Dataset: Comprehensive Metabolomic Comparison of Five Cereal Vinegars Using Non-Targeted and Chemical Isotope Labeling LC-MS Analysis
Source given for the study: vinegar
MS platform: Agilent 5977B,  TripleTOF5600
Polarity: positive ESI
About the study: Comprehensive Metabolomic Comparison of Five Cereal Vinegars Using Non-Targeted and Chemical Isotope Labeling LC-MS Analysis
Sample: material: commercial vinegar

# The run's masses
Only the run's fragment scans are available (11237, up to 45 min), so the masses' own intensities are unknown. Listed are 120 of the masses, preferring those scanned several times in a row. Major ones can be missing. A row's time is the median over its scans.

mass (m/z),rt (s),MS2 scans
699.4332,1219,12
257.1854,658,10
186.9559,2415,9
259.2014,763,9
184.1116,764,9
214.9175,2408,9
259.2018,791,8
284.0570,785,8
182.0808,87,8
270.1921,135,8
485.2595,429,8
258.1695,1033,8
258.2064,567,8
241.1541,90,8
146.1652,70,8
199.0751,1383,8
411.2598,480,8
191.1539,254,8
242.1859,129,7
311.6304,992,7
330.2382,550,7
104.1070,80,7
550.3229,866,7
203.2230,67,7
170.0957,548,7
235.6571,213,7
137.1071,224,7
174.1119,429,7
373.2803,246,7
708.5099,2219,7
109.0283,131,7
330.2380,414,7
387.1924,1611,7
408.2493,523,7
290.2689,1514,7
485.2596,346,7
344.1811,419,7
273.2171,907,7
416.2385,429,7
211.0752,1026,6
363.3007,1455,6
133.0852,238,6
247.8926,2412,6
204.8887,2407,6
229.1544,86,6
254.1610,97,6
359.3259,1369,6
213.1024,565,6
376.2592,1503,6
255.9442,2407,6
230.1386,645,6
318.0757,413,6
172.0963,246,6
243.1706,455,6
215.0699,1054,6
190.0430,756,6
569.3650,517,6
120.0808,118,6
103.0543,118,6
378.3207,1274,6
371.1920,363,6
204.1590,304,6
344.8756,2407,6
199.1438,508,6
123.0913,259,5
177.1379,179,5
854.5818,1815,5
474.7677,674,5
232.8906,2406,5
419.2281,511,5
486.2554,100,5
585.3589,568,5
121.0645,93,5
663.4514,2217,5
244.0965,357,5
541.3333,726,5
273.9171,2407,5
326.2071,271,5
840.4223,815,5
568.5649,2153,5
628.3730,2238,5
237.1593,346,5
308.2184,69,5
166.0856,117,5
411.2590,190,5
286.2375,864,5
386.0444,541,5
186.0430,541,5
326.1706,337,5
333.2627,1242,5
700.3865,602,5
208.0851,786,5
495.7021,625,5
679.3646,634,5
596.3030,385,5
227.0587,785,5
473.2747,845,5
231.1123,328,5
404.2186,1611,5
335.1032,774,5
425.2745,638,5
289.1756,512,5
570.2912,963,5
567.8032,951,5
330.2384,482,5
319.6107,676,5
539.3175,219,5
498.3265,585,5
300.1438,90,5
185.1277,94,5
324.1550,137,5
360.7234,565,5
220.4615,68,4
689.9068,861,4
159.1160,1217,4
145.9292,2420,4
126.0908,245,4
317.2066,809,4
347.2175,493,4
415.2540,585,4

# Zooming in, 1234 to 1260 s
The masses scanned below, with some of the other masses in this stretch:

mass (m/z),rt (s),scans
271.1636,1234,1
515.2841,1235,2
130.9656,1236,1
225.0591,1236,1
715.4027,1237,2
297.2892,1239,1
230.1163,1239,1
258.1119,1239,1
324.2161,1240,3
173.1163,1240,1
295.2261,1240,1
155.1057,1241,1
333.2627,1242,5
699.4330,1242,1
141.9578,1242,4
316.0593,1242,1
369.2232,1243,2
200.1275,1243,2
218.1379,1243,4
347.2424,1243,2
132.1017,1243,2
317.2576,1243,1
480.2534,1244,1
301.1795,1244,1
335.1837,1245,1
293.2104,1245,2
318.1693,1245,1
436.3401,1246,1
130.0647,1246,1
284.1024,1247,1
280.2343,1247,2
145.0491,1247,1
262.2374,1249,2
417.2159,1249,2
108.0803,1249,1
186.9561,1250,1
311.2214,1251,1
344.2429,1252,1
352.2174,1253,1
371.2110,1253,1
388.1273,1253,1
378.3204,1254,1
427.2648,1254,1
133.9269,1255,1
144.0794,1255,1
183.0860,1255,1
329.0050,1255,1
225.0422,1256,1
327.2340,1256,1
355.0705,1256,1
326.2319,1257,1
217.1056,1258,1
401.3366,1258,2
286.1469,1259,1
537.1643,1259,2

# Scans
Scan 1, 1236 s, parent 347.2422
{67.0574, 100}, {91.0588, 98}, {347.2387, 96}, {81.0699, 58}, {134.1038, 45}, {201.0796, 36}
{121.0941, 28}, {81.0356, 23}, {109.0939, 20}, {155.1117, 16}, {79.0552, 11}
By mass alone: 81.0699 C6H9+, 79.0552 C6H7+.

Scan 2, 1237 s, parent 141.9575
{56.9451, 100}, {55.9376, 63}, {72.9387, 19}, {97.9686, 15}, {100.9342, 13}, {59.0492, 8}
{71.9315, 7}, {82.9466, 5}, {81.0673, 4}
Reads as inorganic or metal-containing ion.

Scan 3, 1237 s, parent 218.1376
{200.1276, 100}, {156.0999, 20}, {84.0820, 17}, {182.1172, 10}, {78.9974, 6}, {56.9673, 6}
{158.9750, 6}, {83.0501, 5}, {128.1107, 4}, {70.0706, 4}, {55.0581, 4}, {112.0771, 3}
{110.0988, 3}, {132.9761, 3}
Ion formula probably C10H20NO4+. This ion alone may not settle the call.
Assigned peaks:
- m/z 200.1276 C10H18NO3+
- m/z 182.1172 C10H16NO2+
- m/z 84.0820 C5H10N+
- m/z 83.0501 C5H7O+

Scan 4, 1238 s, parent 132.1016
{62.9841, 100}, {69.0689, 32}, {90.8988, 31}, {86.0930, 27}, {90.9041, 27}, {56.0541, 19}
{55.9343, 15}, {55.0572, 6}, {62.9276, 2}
The ion is C6H14NO2+. Some main peaks are unassigned, so the spectrum may be mixed.

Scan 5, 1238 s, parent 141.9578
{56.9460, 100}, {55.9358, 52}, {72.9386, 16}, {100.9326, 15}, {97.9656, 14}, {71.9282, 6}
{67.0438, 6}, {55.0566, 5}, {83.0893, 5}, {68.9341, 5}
Reads as inorganic or metal-containing ion.

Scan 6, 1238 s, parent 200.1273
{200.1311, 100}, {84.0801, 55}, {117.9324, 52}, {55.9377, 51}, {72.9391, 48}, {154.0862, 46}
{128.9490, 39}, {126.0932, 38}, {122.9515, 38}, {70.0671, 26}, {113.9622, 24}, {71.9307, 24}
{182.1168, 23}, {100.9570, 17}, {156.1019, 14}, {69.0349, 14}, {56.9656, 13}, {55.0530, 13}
Mass differences fit H2O to 182.1168, C2H6O to 154.0862. By mass alone: 84.0801 C5H10N+.

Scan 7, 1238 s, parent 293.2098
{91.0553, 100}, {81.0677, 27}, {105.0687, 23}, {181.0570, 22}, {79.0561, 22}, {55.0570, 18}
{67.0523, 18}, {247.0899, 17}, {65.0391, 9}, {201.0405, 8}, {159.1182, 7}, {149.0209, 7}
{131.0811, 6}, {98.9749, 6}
The ion is C18H29O3+. A better scan would help confirm this.

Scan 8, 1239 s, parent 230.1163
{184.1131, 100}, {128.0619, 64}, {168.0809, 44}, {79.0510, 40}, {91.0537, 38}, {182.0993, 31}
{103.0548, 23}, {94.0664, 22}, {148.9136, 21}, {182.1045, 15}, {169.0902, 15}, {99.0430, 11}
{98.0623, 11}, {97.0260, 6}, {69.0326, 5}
C14H16NO2+; most likely C14H15NO2 as [M+H]+. No structure assigned.
Assigned peaks:
- m/z 184.1131 C13H14N+
- m/z 168.0809 C12H10N+
- m/z 128.0619 C10H8+•
- m/z 103.0548 C8H7+
- m/z 91.0537 C7H7+
- m/z 69.0326 C4H5O+
Structure candidates for C14H15NO2 [M+H]+, most likely first:
- Ganodine, O=Cc1ccc(CO)n1CCc1ccccc1 30%
- 4-(2,5-dimethylpyrrol-1-yl)-3-methylbenzoic acid, Cc1cc(C(=O)O)ccc1-n1c(C)ccc1C 8%
- 2-[4-(2,5-dimethylpyrrol-1-yl)phenyl]acetic acid, Cc1ccc(C)n1-c1ccc(CC(=O)O)cc1 6%
- something else 56%

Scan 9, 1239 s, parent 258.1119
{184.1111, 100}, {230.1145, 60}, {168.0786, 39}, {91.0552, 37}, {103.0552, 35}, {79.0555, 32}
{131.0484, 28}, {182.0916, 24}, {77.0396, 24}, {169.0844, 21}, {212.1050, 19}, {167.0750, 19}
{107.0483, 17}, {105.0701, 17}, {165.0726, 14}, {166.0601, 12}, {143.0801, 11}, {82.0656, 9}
By mass alone: 105.0701 C8H9+, 103.0552 C8H7+, 91.0552 C7H7+, 82.0656 C5H8N+, 79.0555 C6H7+, 77.0396 C6H5+.

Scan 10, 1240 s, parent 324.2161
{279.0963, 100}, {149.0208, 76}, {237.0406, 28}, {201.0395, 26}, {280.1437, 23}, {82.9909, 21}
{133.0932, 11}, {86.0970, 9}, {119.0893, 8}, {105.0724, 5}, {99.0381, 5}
Ion formula probably C18H30NO4+. Some main peaks are unassigned, so the spectrum may be mixed.

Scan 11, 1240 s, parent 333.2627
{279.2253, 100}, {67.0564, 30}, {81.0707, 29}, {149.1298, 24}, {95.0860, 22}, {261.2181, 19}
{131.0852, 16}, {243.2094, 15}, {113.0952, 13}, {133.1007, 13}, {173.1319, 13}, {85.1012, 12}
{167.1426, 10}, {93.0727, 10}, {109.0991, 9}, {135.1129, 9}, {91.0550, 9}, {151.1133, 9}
Ion formula probably C18H37O5+. Some main peaks are unassigned, so the spectrum may be mixed.

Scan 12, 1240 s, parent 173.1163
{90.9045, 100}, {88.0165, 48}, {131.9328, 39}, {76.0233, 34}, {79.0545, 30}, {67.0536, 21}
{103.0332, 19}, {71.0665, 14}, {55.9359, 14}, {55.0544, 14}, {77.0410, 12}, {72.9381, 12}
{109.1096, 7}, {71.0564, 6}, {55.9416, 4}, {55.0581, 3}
By mass alone: 55.0544 C4H7+.

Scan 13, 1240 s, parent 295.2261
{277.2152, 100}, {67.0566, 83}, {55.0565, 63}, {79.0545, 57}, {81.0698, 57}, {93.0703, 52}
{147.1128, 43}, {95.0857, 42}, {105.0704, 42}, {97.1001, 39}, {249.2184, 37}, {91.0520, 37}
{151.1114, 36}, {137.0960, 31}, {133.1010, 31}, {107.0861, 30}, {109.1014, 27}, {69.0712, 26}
C18H31O3+; most likely C18H30O3 as [M+H]+. No structure assigned.
Assigned peaks:
- m/z 277.2152 C18H29O2+
- m/z 151.1114 C10H15O+
- m/z 137.0960 C9H13O+
- m/z 133.1010 C10H13+
- m/z 109.1014 C8H13+
- m/z 107.0861 C8H11+
- m/z 105.0704 C8H9+
- m/z 95.0857 C7H11+
- m/z 93.0703 C7H9+
- m/z 81.0698 C6H9+
- m/z 79.0545 C6H7+

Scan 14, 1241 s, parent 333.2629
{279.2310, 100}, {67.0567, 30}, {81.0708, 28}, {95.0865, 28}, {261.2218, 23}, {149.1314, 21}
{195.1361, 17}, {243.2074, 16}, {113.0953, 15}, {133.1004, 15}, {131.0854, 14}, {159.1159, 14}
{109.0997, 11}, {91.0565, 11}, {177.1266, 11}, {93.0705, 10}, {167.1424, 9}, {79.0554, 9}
C18H37O5+; most likely C18H36O5 as [M+H]+. No structure assigned. Likely class: Fatty Acyls.
Assigned peaks:
- m/z 279.2310 C18H31O2+
- m/z 261.2218 C18H29O+
- m/z 177.1266 C12H17O+
- m/z 167.1424 C11H19O+
- m/z 133.1004 C10H13+
- m/z 131.0854 C10H11+
- m/z 113.0953 C7H13O+
- m/z 95.0865 C7H11+
- m/z 93.0705 C7H9+
- m/z 81.0708 C6H9+
- m/z 79.0554 C6H7+
Structure candidates for C18H36O5 [M+H]+, most likely first:
- CCCCCC(O)C(O)CC(O)CCCCCCCCC(=O)O (in silico) 5%
- 9,10,13-trihydroxystearic acid, CCCCCC(O)CCC(O)C(O)CCCCCCCC(=O)O 4%
- 9,12,13-trihydroxyoctadecanoic acid, CCCCCC(O)C(O)CCC(O)CCCCCCCC(=O)O (in silico) 3%
- something else 88%

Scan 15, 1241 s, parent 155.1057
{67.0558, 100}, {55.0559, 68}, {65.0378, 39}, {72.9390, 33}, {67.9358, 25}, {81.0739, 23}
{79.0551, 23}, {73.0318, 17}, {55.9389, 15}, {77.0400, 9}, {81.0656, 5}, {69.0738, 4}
Ion formula probably C9H15O2+. Possibly formed in the source. Some main peaks are unassigned, so the spectrum may be mixed.

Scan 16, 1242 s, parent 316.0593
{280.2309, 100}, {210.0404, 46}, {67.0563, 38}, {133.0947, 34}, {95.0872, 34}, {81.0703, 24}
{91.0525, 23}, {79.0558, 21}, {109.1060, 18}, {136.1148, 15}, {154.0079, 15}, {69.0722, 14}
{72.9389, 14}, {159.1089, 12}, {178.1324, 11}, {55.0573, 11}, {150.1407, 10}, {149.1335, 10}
Mass differences fit C6H10O5 to 154.0079. By mass alone: 81.0703 C6H9+.

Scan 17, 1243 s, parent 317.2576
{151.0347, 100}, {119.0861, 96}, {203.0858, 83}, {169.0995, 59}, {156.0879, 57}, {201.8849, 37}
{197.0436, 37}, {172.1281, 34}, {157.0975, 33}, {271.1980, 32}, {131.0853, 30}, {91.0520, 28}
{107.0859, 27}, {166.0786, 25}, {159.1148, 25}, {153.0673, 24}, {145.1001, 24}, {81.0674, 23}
By mass alone: 131.0853 C10H11+, 119.0861 C9H11+, 107.0859 C8H11+.

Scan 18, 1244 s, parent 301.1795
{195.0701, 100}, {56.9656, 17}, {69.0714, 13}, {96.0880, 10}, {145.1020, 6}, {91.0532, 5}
Ion formula probably C19H25O3+.

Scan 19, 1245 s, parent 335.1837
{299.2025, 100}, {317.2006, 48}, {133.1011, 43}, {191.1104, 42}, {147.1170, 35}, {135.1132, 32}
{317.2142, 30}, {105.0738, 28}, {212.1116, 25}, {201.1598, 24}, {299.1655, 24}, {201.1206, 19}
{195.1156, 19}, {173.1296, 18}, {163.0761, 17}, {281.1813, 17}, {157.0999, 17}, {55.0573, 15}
Ion formula probably C19H27O5+. This spectrum alone may not be enough to confirm it. Some main peaks are unassigned, so the spectrum may be mixed.

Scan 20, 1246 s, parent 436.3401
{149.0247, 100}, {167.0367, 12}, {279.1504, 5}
Ion formula probably C26H46NO4+. Likely class: Benzene and substituted derivatives.
Assigned peaks:
- m/z 149.0247 C8H5O3+
Structure candidates for C26H42O4 [M+NH4]+, most likely first:
- Dinonyl phthalate, CCCCCCCCCOC(=O)c1ccccc1C(=O)OCCCCCCCCC 18%
- 2-octadecoxycarbonylbenzoic acid, CCCCCCCCCCCCCCCCCCOC(=O)c1ccccc1C(=O)O 8%
- Octyl decyl phthalate, CCCCCCCCCCOC(=O)c1ccccc1C(=O)OCCCCCCCC 6%
- 2-(16-methylheptadecan-7-yloxycarbonyl)benzoic acid, CCCCCCC(CCCCCCCCC(C)C)OC(=O)c1ccccc1C(=O)O 5%
- 2-(11-methylheptadecoxycarbonyl)benzoic acid, CCCCCCC(C)CCCCCCCCCCOC(=O)c1ccccc1C(=O)O 4%
- something else 59%

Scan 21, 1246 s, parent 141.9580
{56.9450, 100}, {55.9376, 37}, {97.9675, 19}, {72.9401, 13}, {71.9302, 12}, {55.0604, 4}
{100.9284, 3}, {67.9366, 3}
Reads as inorganic or metal-containing ion.

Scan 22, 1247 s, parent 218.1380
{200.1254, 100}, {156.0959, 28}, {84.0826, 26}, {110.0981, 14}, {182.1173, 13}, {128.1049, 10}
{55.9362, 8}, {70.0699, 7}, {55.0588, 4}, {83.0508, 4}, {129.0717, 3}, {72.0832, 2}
Ion formula probably C10H20NO4+. This ion alone may not settle the call.

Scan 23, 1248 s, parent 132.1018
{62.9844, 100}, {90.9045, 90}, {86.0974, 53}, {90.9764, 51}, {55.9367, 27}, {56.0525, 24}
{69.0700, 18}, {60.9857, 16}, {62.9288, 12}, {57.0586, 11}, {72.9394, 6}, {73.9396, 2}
C6H14NO2+; most likely C6H13NO2 as [M+H]+. No structure assigned. Some main peaks are unassigned, so the spectrum may be mixed.

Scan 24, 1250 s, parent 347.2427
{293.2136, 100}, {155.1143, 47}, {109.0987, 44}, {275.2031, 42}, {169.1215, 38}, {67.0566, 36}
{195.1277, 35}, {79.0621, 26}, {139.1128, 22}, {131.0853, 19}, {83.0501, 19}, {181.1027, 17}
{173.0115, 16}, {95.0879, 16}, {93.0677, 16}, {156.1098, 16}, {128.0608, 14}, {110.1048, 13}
C18H35O6+; most likely C18H34O6 as [M+H]+. No structure assigned.

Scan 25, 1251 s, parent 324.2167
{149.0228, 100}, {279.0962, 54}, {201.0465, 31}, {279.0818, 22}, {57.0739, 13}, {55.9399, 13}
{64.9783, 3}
C18H30NO4+; most likely C18H26O4 as [M+NH4]+. No structure assigned. Some main peaks are unassigned, so the spectrum may be mixed.

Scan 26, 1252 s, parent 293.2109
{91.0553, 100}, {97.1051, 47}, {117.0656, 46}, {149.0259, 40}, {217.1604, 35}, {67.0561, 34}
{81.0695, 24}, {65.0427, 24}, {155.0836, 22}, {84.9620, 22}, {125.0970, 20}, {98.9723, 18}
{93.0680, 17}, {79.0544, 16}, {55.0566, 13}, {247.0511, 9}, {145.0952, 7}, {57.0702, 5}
Ion formula probably C18H29O3+.

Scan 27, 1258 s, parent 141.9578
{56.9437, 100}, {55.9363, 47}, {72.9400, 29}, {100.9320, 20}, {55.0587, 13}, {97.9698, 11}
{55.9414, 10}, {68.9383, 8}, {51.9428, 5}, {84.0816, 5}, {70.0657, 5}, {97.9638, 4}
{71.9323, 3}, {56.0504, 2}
Reads as inorganic or metal-containing ion.

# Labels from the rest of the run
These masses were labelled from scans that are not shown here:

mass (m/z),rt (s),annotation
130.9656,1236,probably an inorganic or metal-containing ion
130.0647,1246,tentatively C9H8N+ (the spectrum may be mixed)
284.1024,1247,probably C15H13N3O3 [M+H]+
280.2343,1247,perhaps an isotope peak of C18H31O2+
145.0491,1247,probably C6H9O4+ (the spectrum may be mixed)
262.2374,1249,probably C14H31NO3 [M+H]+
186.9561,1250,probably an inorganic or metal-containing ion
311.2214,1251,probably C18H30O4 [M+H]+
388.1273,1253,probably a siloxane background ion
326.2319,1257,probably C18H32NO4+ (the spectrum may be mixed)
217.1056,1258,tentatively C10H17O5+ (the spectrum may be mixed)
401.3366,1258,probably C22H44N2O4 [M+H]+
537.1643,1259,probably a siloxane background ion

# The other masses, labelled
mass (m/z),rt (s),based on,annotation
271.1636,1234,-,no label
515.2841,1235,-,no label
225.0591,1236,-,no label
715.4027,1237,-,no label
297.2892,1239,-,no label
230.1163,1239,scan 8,probably C14H15NO2 [M+H]+
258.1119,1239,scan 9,no label
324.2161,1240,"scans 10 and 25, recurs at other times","probably C18H26O4 [M+NH4]+ (the spectrum may be mixed) (perhaps background, or a peak's tail)"
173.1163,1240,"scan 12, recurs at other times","no label (perhaps background, or a peak's tail)"
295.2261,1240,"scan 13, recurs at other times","probably C18H30O3 [M+H]+ (perhaps background, or a peak's tail)"
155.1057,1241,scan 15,tentatively C9H15O2+ (the spectrum may be mixed)
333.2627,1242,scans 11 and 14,probably C18H36O5 [M+H]+
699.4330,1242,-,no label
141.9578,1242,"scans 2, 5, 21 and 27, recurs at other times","probably an inorganic or metal-containing ion (perhaps background, or a peak's tail)"
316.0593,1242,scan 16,no label
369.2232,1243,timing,probably [M+Na]+ of the molecule that gives 347.2424 (C18H34O6)
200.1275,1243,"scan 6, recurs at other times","no label (perhaps background, or a peak's tail)"
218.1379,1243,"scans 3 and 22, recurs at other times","tentatively C10H20NO4+ (perhaps background, or a peak's tail)"
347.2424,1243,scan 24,probably C18H34O6 [M+H]+
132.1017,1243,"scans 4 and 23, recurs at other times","probably C6H13NO2 [M+H]+ (the spectrum may be mixed) (perhaps background, or a peak's tail)"
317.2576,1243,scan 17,no label
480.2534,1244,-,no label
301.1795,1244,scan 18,tentatively C19H25O3+
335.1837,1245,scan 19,tentatively C19H27O5+ (the spectrum may be mixed)
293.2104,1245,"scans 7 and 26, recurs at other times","probably C18H29O3+ (perhaps background, or a peak's tail)"
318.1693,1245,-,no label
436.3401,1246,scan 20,tentatively C26H46NO4+
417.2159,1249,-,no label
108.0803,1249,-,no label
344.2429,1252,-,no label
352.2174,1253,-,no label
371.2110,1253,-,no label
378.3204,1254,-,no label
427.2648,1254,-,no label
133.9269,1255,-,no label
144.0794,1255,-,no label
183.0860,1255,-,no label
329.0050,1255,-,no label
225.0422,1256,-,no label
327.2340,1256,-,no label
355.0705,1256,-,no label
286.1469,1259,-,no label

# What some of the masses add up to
- At 1243 s, 2 masses probably come from one molecule, C18H34O6: 347.2424 [M+H]+ and 369.2232 [M+Na]+.